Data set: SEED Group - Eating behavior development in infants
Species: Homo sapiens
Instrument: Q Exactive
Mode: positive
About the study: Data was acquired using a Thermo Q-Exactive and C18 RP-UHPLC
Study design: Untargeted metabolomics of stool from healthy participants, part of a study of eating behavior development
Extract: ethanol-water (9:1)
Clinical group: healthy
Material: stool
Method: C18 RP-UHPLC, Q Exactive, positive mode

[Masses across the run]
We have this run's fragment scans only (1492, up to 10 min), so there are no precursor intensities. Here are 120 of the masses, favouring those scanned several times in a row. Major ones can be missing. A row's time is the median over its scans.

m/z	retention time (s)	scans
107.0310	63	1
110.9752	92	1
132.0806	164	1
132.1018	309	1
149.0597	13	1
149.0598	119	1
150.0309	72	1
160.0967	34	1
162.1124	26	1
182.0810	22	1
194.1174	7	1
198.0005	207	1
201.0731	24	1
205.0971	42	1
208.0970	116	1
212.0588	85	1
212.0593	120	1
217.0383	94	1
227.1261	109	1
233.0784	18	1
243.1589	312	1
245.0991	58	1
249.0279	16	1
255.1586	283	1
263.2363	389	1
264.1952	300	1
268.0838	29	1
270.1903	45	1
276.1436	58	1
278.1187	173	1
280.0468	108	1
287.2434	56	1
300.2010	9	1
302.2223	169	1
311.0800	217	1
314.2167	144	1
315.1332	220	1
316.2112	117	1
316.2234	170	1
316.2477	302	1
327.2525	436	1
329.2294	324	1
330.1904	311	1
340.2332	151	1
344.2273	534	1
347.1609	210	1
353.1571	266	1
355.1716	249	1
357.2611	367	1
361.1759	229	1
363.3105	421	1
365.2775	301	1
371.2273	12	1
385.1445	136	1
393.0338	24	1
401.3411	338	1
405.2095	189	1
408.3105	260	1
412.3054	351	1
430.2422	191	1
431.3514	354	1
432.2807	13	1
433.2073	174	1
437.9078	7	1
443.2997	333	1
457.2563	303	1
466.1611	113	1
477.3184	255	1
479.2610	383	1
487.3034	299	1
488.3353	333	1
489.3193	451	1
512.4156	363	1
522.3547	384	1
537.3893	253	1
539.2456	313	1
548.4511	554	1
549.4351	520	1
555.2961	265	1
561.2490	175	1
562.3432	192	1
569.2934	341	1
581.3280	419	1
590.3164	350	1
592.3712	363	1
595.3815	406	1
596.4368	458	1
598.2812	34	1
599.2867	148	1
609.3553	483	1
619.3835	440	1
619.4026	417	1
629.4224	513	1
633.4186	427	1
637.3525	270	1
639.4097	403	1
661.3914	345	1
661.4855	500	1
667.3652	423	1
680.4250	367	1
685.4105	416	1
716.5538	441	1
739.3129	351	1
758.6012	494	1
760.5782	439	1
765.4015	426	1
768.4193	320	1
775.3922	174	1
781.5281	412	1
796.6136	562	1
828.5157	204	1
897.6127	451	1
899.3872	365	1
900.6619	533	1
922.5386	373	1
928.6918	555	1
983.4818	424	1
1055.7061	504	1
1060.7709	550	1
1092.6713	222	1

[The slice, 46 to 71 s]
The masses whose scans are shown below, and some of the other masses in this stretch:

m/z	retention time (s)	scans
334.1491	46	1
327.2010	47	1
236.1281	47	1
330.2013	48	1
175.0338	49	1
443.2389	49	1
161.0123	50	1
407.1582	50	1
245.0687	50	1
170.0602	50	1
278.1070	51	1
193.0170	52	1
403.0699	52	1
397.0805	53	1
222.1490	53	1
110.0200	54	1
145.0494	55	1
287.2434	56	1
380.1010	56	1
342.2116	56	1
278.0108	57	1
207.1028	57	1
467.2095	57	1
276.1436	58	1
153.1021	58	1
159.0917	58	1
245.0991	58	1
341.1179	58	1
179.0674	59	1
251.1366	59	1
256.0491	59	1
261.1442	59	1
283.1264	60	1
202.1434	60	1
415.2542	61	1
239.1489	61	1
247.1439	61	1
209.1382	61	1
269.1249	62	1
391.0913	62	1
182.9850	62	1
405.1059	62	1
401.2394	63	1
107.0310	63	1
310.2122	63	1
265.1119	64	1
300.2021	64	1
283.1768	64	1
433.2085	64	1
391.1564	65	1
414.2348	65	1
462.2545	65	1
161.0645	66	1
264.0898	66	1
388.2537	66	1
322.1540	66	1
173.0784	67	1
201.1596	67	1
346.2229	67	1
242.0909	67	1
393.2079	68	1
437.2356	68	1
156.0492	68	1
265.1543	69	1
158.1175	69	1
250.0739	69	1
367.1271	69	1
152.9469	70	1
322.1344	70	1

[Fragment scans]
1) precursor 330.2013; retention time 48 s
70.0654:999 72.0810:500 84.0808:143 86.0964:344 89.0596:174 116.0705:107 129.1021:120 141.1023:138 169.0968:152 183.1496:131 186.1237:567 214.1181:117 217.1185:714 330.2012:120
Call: Tentatively Thr-Pro-Ile, CCC(C)C(NC(=O)C1CCCN1C(=O)C(N)C(C)O)C(=O)O or a related isomer (C15H27N3O5, [M+H]+).
Fragment ions:
70.0654 = C4H8N+
72.0810 = C4H10N+
84.0808 = C5H10N+
86.0964 = C5H12N+
89.0596 = C4H9O2+
116.0705 = C5H10NO2+
129.1021 = C6H13N2O+
141.1023 = C7H13N2O+ loss of C8H15NO4
169.0968 = C8H13N2O2+ loss of C7H15NO3
183.1496 = C10H19N2O+ loss of C5H9NO4
186.1237 = C8H16N3O2+ loss of C7H12O3
214.1181 = C9H16N3O3+ loss of C6H12O2
217.1185 = C9H17N2O4+ loss of C6H11NO
330.2012 = precursor

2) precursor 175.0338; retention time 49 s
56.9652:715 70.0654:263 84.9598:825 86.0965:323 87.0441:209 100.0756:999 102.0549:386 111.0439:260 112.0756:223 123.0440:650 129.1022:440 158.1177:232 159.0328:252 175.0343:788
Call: No annotation.

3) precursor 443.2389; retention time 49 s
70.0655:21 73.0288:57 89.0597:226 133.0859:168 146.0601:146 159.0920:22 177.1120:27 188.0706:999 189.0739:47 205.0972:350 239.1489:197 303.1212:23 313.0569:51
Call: Ranked ion formulas (unconfirmed): C21H35N2O8+, score 0.53. If C21H35N2O8+: assigned ions: 239.1489 C10H23O6+, 205.0972 C11H13N2O2+, 188.0706 C11H10NO2+, 146.0601 C9H8NO+, 89.0597 C4H9O2+, 73.0288 C3H5O2+.

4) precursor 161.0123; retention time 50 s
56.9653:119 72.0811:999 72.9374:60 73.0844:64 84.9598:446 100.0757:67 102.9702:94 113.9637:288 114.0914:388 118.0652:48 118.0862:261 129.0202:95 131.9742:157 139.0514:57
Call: Probably not a sample metabolite as such: calcium adduct ion, CaC4H9O4+. This scan alone may not settle the call.

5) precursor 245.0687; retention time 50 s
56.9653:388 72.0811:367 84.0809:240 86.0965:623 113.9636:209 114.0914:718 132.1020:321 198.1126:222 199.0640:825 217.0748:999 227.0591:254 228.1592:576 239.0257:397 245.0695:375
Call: Reads as metal adduct ion. This scan alone may not settle the call.

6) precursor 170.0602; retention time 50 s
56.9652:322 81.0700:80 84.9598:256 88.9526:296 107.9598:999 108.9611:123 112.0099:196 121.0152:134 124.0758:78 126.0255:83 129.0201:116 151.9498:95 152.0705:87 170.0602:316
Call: Best ion formula, uncertain: C11H8NO+. This scan alone may not settle the call. Much of the strong signal is not assigned to this ion.

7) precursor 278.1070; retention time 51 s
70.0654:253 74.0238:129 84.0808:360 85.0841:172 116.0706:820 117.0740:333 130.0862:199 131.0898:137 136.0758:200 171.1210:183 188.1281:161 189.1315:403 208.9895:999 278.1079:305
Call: By mass alone: 136.0758 C8H10NO+, 130.0862 C6H12NO2+, 116.0706 C5H10NO2+, 84.0808 C5H10N+, 74.0238 C2H4NO2+, 70.0654 C4H8N+.

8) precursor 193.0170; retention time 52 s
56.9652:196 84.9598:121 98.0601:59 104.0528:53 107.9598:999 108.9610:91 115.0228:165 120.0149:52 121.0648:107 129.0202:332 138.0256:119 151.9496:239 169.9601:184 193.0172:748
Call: No confident match or formula.

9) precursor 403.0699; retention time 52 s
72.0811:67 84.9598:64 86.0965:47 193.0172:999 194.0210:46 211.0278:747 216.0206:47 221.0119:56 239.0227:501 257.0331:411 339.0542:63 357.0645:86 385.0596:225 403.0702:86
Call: Ranked ion formulas (unconfirmed): C17H15N4O6S+, score 0.43. Losses from the precursor: H2O to 385.0596. By mass alone: 72.0811 C4H10N+.

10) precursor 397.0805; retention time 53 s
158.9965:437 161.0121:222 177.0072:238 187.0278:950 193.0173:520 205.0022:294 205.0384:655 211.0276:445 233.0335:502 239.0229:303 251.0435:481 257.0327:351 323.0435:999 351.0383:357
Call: Reads as metal adduct ion.

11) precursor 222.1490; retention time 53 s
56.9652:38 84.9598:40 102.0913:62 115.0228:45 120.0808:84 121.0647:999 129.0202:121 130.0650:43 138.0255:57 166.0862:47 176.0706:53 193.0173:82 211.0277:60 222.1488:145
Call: Composition C13H20NO2+; not identified further.
Fragment ions:
102.0913 = C5H12NO+ loss of C8H8O
120.0808 = C8H10N+ loss of C5H10O2
121.0647 = C8H9O+ loss of C5H11NO
166.0862 = C9H12NO2+ loss of C4H8
222.1488 = precursor

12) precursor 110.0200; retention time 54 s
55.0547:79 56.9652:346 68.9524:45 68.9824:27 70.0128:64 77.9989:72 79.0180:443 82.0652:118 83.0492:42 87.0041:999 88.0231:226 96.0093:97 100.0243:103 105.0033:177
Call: Not annotated.

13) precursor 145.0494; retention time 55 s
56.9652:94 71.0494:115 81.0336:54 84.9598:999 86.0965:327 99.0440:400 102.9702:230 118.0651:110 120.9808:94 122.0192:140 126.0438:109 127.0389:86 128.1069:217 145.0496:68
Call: Losses from the precursor: CH2O2 to 99.0440, C2H2O3 to 71.0494. By mass alone: 127.0389 C6H7O3+, 99.0440 C5H7O2+, 81.0336 C5H5O+, 71.0494 C4H7O+.

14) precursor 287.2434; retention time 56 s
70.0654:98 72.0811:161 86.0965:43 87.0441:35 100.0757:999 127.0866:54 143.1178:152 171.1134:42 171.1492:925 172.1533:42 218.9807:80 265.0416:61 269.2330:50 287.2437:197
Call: [M+H]+ of C14H30N4O2, probably N1,N12-Diacetylspermine, CC(=O)NCCCNCCCCNCCCNC(C)=O. Class: Carboximidic acids and derivatives.
Fragment ions:
70.0654 = C4H8N+
72.0811 = C4H10N+
86.0965 = C5H12N+
100.0757 = C5H10NO+ (piece *CCCNC(C)=O)
127.0866 = C6H11N2O+ loss of C8H20N2O
143.1178 = C7H15N2O+ (piece *CCNCCCNC(C)=O)
171.1134 = C8H15N2O2+ loss of C6H16N2
171.1492 = C9H19N2O+ (piece *CCCCNCCCNC(C)=O)
269.2330 = C14H29N4O+ loss of H2O
287.2437 = precursor
Structure candidates for C14H30N4O2 [M+H]+, most likely first:
N1,N12-Diacetylspermine, CC(=O)NCCCNCCCCNCCCNC(C)=O 0.70
none of these 0.30

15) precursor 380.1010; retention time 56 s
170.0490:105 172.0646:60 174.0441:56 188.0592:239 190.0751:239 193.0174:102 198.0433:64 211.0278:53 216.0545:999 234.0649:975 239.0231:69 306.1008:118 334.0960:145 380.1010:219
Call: Probably not a sample metabolite as such: calcium adduct ion, CaC16H22NO7+.

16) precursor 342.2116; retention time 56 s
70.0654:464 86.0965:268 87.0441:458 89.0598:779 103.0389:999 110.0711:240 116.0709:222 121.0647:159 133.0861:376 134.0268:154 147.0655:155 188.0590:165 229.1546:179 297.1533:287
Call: Best ion formula, uncertain: C14H32NO8+.
Fragment ions:
87.0441 = C4H7O2+
89.0598 = C4H9O2+
103.0389 = C4H7O3+
121.0647 = C8H9O+
147.0655 = C6H11O4+
297.1533 = C12H25O8+ loss of C2H7N

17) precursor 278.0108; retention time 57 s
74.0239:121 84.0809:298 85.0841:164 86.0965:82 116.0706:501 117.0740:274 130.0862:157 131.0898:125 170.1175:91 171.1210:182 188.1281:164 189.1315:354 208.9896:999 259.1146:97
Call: Probably not a sample metabolite as such: iron adduct ion, FeC8H15N2O3Cl+. This scan alone may not settle the call.

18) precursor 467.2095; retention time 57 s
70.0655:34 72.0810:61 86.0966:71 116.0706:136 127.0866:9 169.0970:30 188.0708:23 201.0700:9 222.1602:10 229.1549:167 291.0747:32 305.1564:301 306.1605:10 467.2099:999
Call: Ranked ion formulas (unconfirmed): C16H31N6O10+, score 0.35. Losses from the precursor: C6H10O5 to 305.1564. By mass alone: 169.0970 C8H13N2O2+, 116.0706 C5H10NO2+, 86.0966 C5H12N+, 72.0810 C4H10N+, 70.0655 C4H8N+.

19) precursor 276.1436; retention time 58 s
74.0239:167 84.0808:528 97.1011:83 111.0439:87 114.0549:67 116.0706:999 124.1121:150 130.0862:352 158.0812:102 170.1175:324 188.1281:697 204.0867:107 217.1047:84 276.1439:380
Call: Composition C12H22NO6+; not identified further. Class: Carboxylic acids and derivatives.
Fragment ions:
74.0239 = C2H4NO2+
84.0808 = C5H10N+ loss of C7H12O6
97.1011 = C7H13+ loss of C5H9NO6
111.0439 = C6H7O2+ loss of C6H15NO4
114.0549 = C5H8NO2+ loss of C7H14O4
116.0706 = C5H10NO2+ loss of C7H12O4
124.1121 = C8H14N+ loss of C4H8O6
130.0862 = C6H12NO2+ loss of C6H10O4
158.0812 = C7H12NO3+ loss of C5H10O3
170.1175 = C9H16NO2+ loss of C3H6O4
188.1281 = C9H18NO3+ loss of C3H4O3
204.0867 = C8H14NO5+ loss of C4H8O
276.1439 = precursor

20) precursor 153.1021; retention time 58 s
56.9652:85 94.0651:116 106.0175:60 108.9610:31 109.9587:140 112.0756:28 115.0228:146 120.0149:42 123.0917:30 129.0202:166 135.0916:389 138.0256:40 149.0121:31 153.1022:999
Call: C8H13N2O+; most likely C8H12N2O as [M+H]+. No structure assigned.

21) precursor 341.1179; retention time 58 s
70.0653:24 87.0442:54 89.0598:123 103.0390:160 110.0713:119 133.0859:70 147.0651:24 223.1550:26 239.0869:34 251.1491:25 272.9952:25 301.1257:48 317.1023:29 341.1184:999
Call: By mass alone: 110.0713 C5H8N3+, 103.0390 C4H7O3+, 89.0598 C4H9O2+, 87.0442 C4H7O2+, 70.0653 C4H8N+.

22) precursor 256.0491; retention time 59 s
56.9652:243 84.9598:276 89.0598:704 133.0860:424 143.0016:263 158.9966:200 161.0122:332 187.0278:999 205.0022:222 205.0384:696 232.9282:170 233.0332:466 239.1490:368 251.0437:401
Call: By mass alone: 89.0598 C4H9O2+.

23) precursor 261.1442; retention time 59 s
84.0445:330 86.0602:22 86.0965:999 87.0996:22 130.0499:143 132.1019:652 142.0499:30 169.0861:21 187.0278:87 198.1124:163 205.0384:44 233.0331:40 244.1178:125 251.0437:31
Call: Neutral formula C11H20N2O5 ([M+H]+); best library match gamma-Glutamylleucine, SMILES CC(C)CC(NC(=O)CCC(N)C(=O)O)C(=O)O. Stereochemistry is not determined. Compound class: Carboxylic acids and derivatives.
Fragment ions:
84.0445 = C4H6NO+ loss of C7H15NO4
86.0602 = C4H8NO+ loss of C7H13NO4
86.0965 = C5H12N+ loss of C6H9NO5
130.0499 = C5H8NO3+ loss of C6H13NO2
132.1019 = C6H14NO2+ loss of C5H7NO3
142.0499 = C6H8NO3+ loss of C5H13NO2
169.0861 = C9H13O3+ loss of C2H8N2O2
198.1124 = C10H16NO3+ loss of CH5NO2
244.1178 = C11H18NO5+ loss of NH3

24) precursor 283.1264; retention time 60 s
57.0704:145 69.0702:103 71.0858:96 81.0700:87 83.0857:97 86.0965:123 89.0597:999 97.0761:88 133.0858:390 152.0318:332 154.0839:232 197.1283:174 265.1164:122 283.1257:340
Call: Elutes with scan 23, and the two masses fit one molecule, C11H20N2O5, as [M+H]+ there and [M+Na]+ here. Tentatively gamma-Glutamylleucine, CC(C)CC(NC(=O)CCC(N)C(=O)O)C(=O)O or a related isomer (C11H20N2O5, [M+Na]+). Class: Carboxylic acids and derivatives. This ion alone may not settle the call.
Fragment ions:
57.0704 = C4H9+
69.0702 = C5H9+
71.0858 = C5H11+
81.0700 = C6H9+
83.0857 = C6H11+
86.0965 = C5H12N+ loss of C6H8NNaO5
89.0597 = C4H9O2+ loss of C7H11N2NaO3
97.0761 = C5H9N2+ loss of C6H11NaO5
152.0318 = C5H7NNaO3+ loss of C6H13NO2
154.0839 = C6H13NNaO2+ loss of C5H7NO3
197.1283 = C10H17N2O2+ loss of CH3NaO3
265.1164 = C11H18N2NaO4+ loss of H2O
283.1257 = precursor

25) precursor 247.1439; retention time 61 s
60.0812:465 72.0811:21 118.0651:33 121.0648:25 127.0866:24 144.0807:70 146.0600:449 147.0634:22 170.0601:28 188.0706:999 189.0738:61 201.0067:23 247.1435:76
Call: [M+H]+ of Hypaphorine (C14H18N2O2); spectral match. c1ccc2[nH]cc(CC(C(=O)[O-])[N+](C)(C)C)c2c1. Belongs to Carboxylic acids and derivatives.
Fragment ions:
60.0812 = C3H10N+ protonated trimethylamine
118.0651 = C8H8N+ (piece *c1c[nH]c2ccccc12)
144.0807 = C10H10N+ loss of C4H9NO2
146.0600 = C9H8NO+ loss of C5H11NO
170.0601 = C11H8NO+
188.0706 = C11H10NO2+ loss of C3H9N
247.1435 = precursor

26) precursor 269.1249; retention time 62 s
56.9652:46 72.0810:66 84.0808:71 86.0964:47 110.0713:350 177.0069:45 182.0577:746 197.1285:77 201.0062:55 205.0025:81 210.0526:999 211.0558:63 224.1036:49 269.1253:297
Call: Comes out with scan 25, and together they fit one molecule, C14H18N2O2, as [M+H]+ there and [M+Na]+ here. So this ion is probably C14H18N2NaO2+.
Fragment ions:
72.0810 = C4H10N+ loss of C10H8NNaO2
84.0808 = C5H10N+ loss of C9H8NNaO2
86.0964 = C5H12N+ loss of C9H6NNaO2
182.0577 = C10H9NNaO+ loss of C4H9NO
197.1285 = C10H17N2O2+ loss of C4HNa
210.0526 = C11H9NNaO2+ loss of C3H9N
224.1036 = C13H15NNaO+ loss of CH3NO
269.1253 = precursor

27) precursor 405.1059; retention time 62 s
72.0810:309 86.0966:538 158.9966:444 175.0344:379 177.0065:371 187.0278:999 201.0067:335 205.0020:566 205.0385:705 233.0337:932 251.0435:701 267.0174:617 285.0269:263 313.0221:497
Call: By mass alone: 86.0966 C5H12N+, 72.0810 C4H10N+.

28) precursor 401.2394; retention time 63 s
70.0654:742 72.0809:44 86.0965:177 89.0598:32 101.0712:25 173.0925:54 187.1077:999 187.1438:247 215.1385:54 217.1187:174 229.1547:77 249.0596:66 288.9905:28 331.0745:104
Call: C18H33N4O6+; most likely C18H32N4O6 as [M+H]+. No structure assigned. Class: Polypeptides.
Fragment ions:
70.0654 = C4H8N+
72.0809 = C4H10N+
86.0965 = C5H12N+
173.0925 = C7H13N2O3+
187.1077 = C8H15N2O3+
187.1438 = C9H19N2O2+
215.1385 = C10H19N2O3+ loss of C8H14N2O3
217.1187 = C9H17N2O4+ loss of C9H16N2O2
229.1547 = C11H21N2O3+ loss of C7H12N2O3
Structure candidates for C18H32N4O6 [M+H]+, most likely first:
CCC(C)C(NC(=O)C(N)C(C)O)C(=O)N1CCCC1C(=O)NC(C)C(=O)O (in silico) 0.08
CC(C)CC(NC(=O)C(N)C(C)O)C(=O)N1CCCC1C(=O)NC(C)C(=O)O (in silico) 0.06
none of these 0.86

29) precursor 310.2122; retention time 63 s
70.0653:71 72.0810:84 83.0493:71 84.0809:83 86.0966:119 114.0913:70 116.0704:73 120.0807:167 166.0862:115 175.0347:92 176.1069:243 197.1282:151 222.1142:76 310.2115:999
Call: Best ion formula, uncertain: C16H28N3O3+.
Fragment ions:
70.0653 = C4H8N+
72.0810 = C4H10N+
83.0493 = C5H7O+
84.0809 = C5H10N+
86.0966 = C5H12N+
114.0913 = C6H12NO+ loss of C10H16N2O2
116.0704 = C5H10NO2+ loss of C11H18N2O
120.0807 = C8H10N+ loss of C8H18N2O3
166.0862 = C9H12NO2+ loss of C7H16N2O
176.1069 = C11H14NO+ loss of C5H14N2O2
197.1282 = C10H17N2O2+ loss of C6H11NO
310.2115 = precursor

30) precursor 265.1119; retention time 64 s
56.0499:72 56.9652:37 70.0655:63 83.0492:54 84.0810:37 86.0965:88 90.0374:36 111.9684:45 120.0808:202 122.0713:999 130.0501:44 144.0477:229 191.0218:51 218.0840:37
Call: Composition C12H17N4OS+; not identified further. Class: Diazines.
Fragment ions:
56.0499 = C3H6N+
70.0655 = C4H8N+ loss of C8H9N3OS
83.0492 = C5H7O+ loss of C7H10N4S
86.0965 = C5H12N+ loss of C7H5N3OS
120.0808 = C8H10N+ loss of C4H7N3OS
122.0713 = C6H8N3+ loss of C6H9NOS
144.0477 = C6H10NOS+ loss of C6H7N3

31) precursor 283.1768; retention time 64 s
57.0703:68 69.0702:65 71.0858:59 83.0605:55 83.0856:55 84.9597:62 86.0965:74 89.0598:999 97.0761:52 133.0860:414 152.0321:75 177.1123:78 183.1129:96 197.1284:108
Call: Ranked ion formulas (unconfirmed): C13H23N4O3+, score 0.11. By mass alone: 97.0761 C5H9N2+, 89.0598 C4H9O2+, 86.0965 C5H12N+, 83.0856 C6H11+, 83.0605 C4H7N2+, 71.0858 C5H11+, 69.0702 C5H9+, 57.0703 C4H9+.

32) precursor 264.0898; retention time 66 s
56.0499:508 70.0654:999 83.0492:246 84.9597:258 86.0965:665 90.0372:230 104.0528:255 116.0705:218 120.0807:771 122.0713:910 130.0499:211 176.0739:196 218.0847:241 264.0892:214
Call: Best ion formula, uncertain: C10H18NO5S+. Class: Carboxylic acids and derivatives.
Fragment ions:
56.0499 = C3H6N+
70.0654 = C4H8N+ loss of C6H10O5S
83.0492 = C5H7O+ loss of C5H11NO4S
86.0965 = C5H12N+ loss of C5H6O5S
90.0372 = C3H8NS+ loss of C7H10O5
104.0528 = C4H10NS+ loss of C6H8O5
116.0705 = C5H10NO2+ loss of C5H8O3S
120.0807 = C8H10N+
130.0499 = C5H8NO3+ loss of C5H10O2S
176.0739 = C7H14NO2S+ loss of C3H4O3
218.0847 = C9H16NO3S+ loss of CH2O2
264.0892 = precursor

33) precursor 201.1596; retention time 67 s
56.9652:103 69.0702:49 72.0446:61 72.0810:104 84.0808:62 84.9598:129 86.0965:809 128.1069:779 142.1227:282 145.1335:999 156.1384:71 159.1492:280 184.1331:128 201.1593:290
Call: Composition C10H21N2O2+; not identified further. Class: Carboxylic acids and derivatives.
Fragment ions:
69.0702 = C5H9+ loss of C5H12N2O2
72.0446 = C3H6NO+ loss of C7H15NO
72.0810 = C4H10N+ loss of C6H11NO2
84.0808 = C5H10N+ loss of C5H11NO2
86.0965 = C5H12N+ loss of C5H9NO2
128.1069 = C7H14NO+ loss of C3H7NO
142.1227 = C8H16NO+ loss of C2H5NO
145.1335 = C7H17N2O+ loss of C3H4O
156.1384 = C9H18NO+ loss of CH3NO
159.1492 = C8H19N2O+ loss of C2H2O
184.1331 = C10H18NO2+ loss of NH3
201.1593 = precursor

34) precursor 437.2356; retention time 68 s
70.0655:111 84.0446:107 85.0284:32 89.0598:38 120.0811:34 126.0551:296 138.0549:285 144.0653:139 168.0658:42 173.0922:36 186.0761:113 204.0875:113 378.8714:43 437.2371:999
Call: By mass alone: 173.0922 C7H13N2O3+, 168.0658 C8H10NO3+, 144.0653 C6H10NO3+, 138.0549 C7H8NO2+, 126.0551 C6H8NO2+, 120.0811 C8H10N+, 89.0598 C4H9O2+, 85.0284 C4H5O2+, 84.0446 C4H6NO+, 70.0655 C4H8N+.

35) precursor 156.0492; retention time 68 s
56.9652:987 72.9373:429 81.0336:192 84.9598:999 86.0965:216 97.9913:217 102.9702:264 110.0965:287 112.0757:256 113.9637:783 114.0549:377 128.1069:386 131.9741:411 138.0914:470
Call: By mass alone: 81.0336 C5H5O+.

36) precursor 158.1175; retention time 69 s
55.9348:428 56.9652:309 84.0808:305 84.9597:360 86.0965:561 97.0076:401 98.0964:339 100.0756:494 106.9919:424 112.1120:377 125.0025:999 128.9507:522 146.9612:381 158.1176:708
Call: Composition C8H16NO2+; not identified further. Much of the strong signal is not assigned to this ion.

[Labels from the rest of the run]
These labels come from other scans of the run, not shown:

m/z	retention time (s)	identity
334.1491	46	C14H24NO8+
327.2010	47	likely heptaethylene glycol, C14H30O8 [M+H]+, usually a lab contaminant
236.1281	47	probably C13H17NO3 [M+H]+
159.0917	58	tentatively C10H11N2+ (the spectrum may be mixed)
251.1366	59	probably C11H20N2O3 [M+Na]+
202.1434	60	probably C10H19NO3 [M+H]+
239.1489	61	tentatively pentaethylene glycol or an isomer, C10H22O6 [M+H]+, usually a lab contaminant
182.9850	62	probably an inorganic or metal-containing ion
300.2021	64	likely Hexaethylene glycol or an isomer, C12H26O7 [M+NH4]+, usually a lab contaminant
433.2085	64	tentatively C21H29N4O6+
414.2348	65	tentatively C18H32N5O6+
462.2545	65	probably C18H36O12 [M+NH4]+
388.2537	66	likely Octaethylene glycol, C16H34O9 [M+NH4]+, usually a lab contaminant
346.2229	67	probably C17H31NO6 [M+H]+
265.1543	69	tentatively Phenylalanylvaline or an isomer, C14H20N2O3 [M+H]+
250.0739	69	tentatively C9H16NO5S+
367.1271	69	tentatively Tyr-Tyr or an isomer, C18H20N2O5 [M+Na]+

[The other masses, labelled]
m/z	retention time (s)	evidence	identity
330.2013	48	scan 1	tentatively Thr-Pro-Ile or an isomer, C15H27N3O5 [M+H]+
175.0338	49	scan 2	not assigned
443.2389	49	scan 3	not assigned
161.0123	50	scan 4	probably a calcium adduct ion
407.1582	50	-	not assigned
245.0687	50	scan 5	probably a metal adduct ion
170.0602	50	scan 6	tentatively C11H8NO+ (the spectrum may be mixed)
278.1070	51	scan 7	not assigned
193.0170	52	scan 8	not assigned
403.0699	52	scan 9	not assigned
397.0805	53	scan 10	probably a metal adduct ion
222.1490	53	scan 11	C13H20NO2+
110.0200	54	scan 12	not assigned
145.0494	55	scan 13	not assigned
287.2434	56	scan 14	likely N1,N12-Diacetylspermine, C14H30N4O2 [M+H]+
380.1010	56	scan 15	probably a calcium adduct ion
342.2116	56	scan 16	tentatively C14H32NO8+
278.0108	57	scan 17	probably an iron adduct ion
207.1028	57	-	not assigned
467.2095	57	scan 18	not assigned
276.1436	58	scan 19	C12H22NO6+
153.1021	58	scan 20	probably C8H12N2O [M+H]+
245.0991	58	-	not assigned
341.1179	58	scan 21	not assigned
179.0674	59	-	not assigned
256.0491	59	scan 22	not assigned
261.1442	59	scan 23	putatively gamma-Glutamylleucine or an isomer, C11H20N2O5 [M+H]+
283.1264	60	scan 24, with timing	probably [M+Na]+ of the molecule that gives 261.1442 (putatively gamma-Glutamylleucine or an isomer)
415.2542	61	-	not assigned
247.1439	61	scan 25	putatively Hypaphorine, C14H18N2O2 [M+H]+
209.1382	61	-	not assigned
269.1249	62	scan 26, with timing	probably [M+Na]+ of the molecule that gives 247.1439 (putatively Hypaphorine)
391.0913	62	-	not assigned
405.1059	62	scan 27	not assigned
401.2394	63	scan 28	probably C18H32N4O6 [M+H]+
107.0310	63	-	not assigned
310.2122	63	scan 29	tentatively C16H28N3O3+
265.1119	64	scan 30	C12H17N4OS+
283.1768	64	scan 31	not assigned
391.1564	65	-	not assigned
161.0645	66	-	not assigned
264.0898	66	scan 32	tentatively C10H18NO5S+
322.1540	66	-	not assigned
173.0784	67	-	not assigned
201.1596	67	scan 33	C10H21N2O2+
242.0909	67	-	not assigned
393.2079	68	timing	probably [M+Na]+ of the molecule that gives 388.2537 (likely Octaethylene glycol), usually a lab contaminant
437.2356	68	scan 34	not assigned
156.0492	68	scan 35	not assigned
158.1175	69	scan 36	probably C8H16NO2+ (the spectrum may be mixed)
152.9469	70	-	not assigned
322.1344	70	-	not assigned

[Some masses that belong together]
- At 59 s, 2 masses probably come from one molecule, putatively gamma-Glutamylleucine or an isomer (C11H20N2O5): 261.1442 [M+H]+ and 283.1264 [M+Na]+.
- At 61 s, 2 masses probably come from one molecule, putatively Hypaphorine (C14H18N2O2): 247.1439 [M+H]+ and 269.1249 [M+Na]+.
- At 66 s, 2 masses probably come from one molecule, likely Octaethylene glycol (C16H34O9), usually a lab contaminant: 388.2537 [M+NH4]+ and 393.2079 [M+Na]+.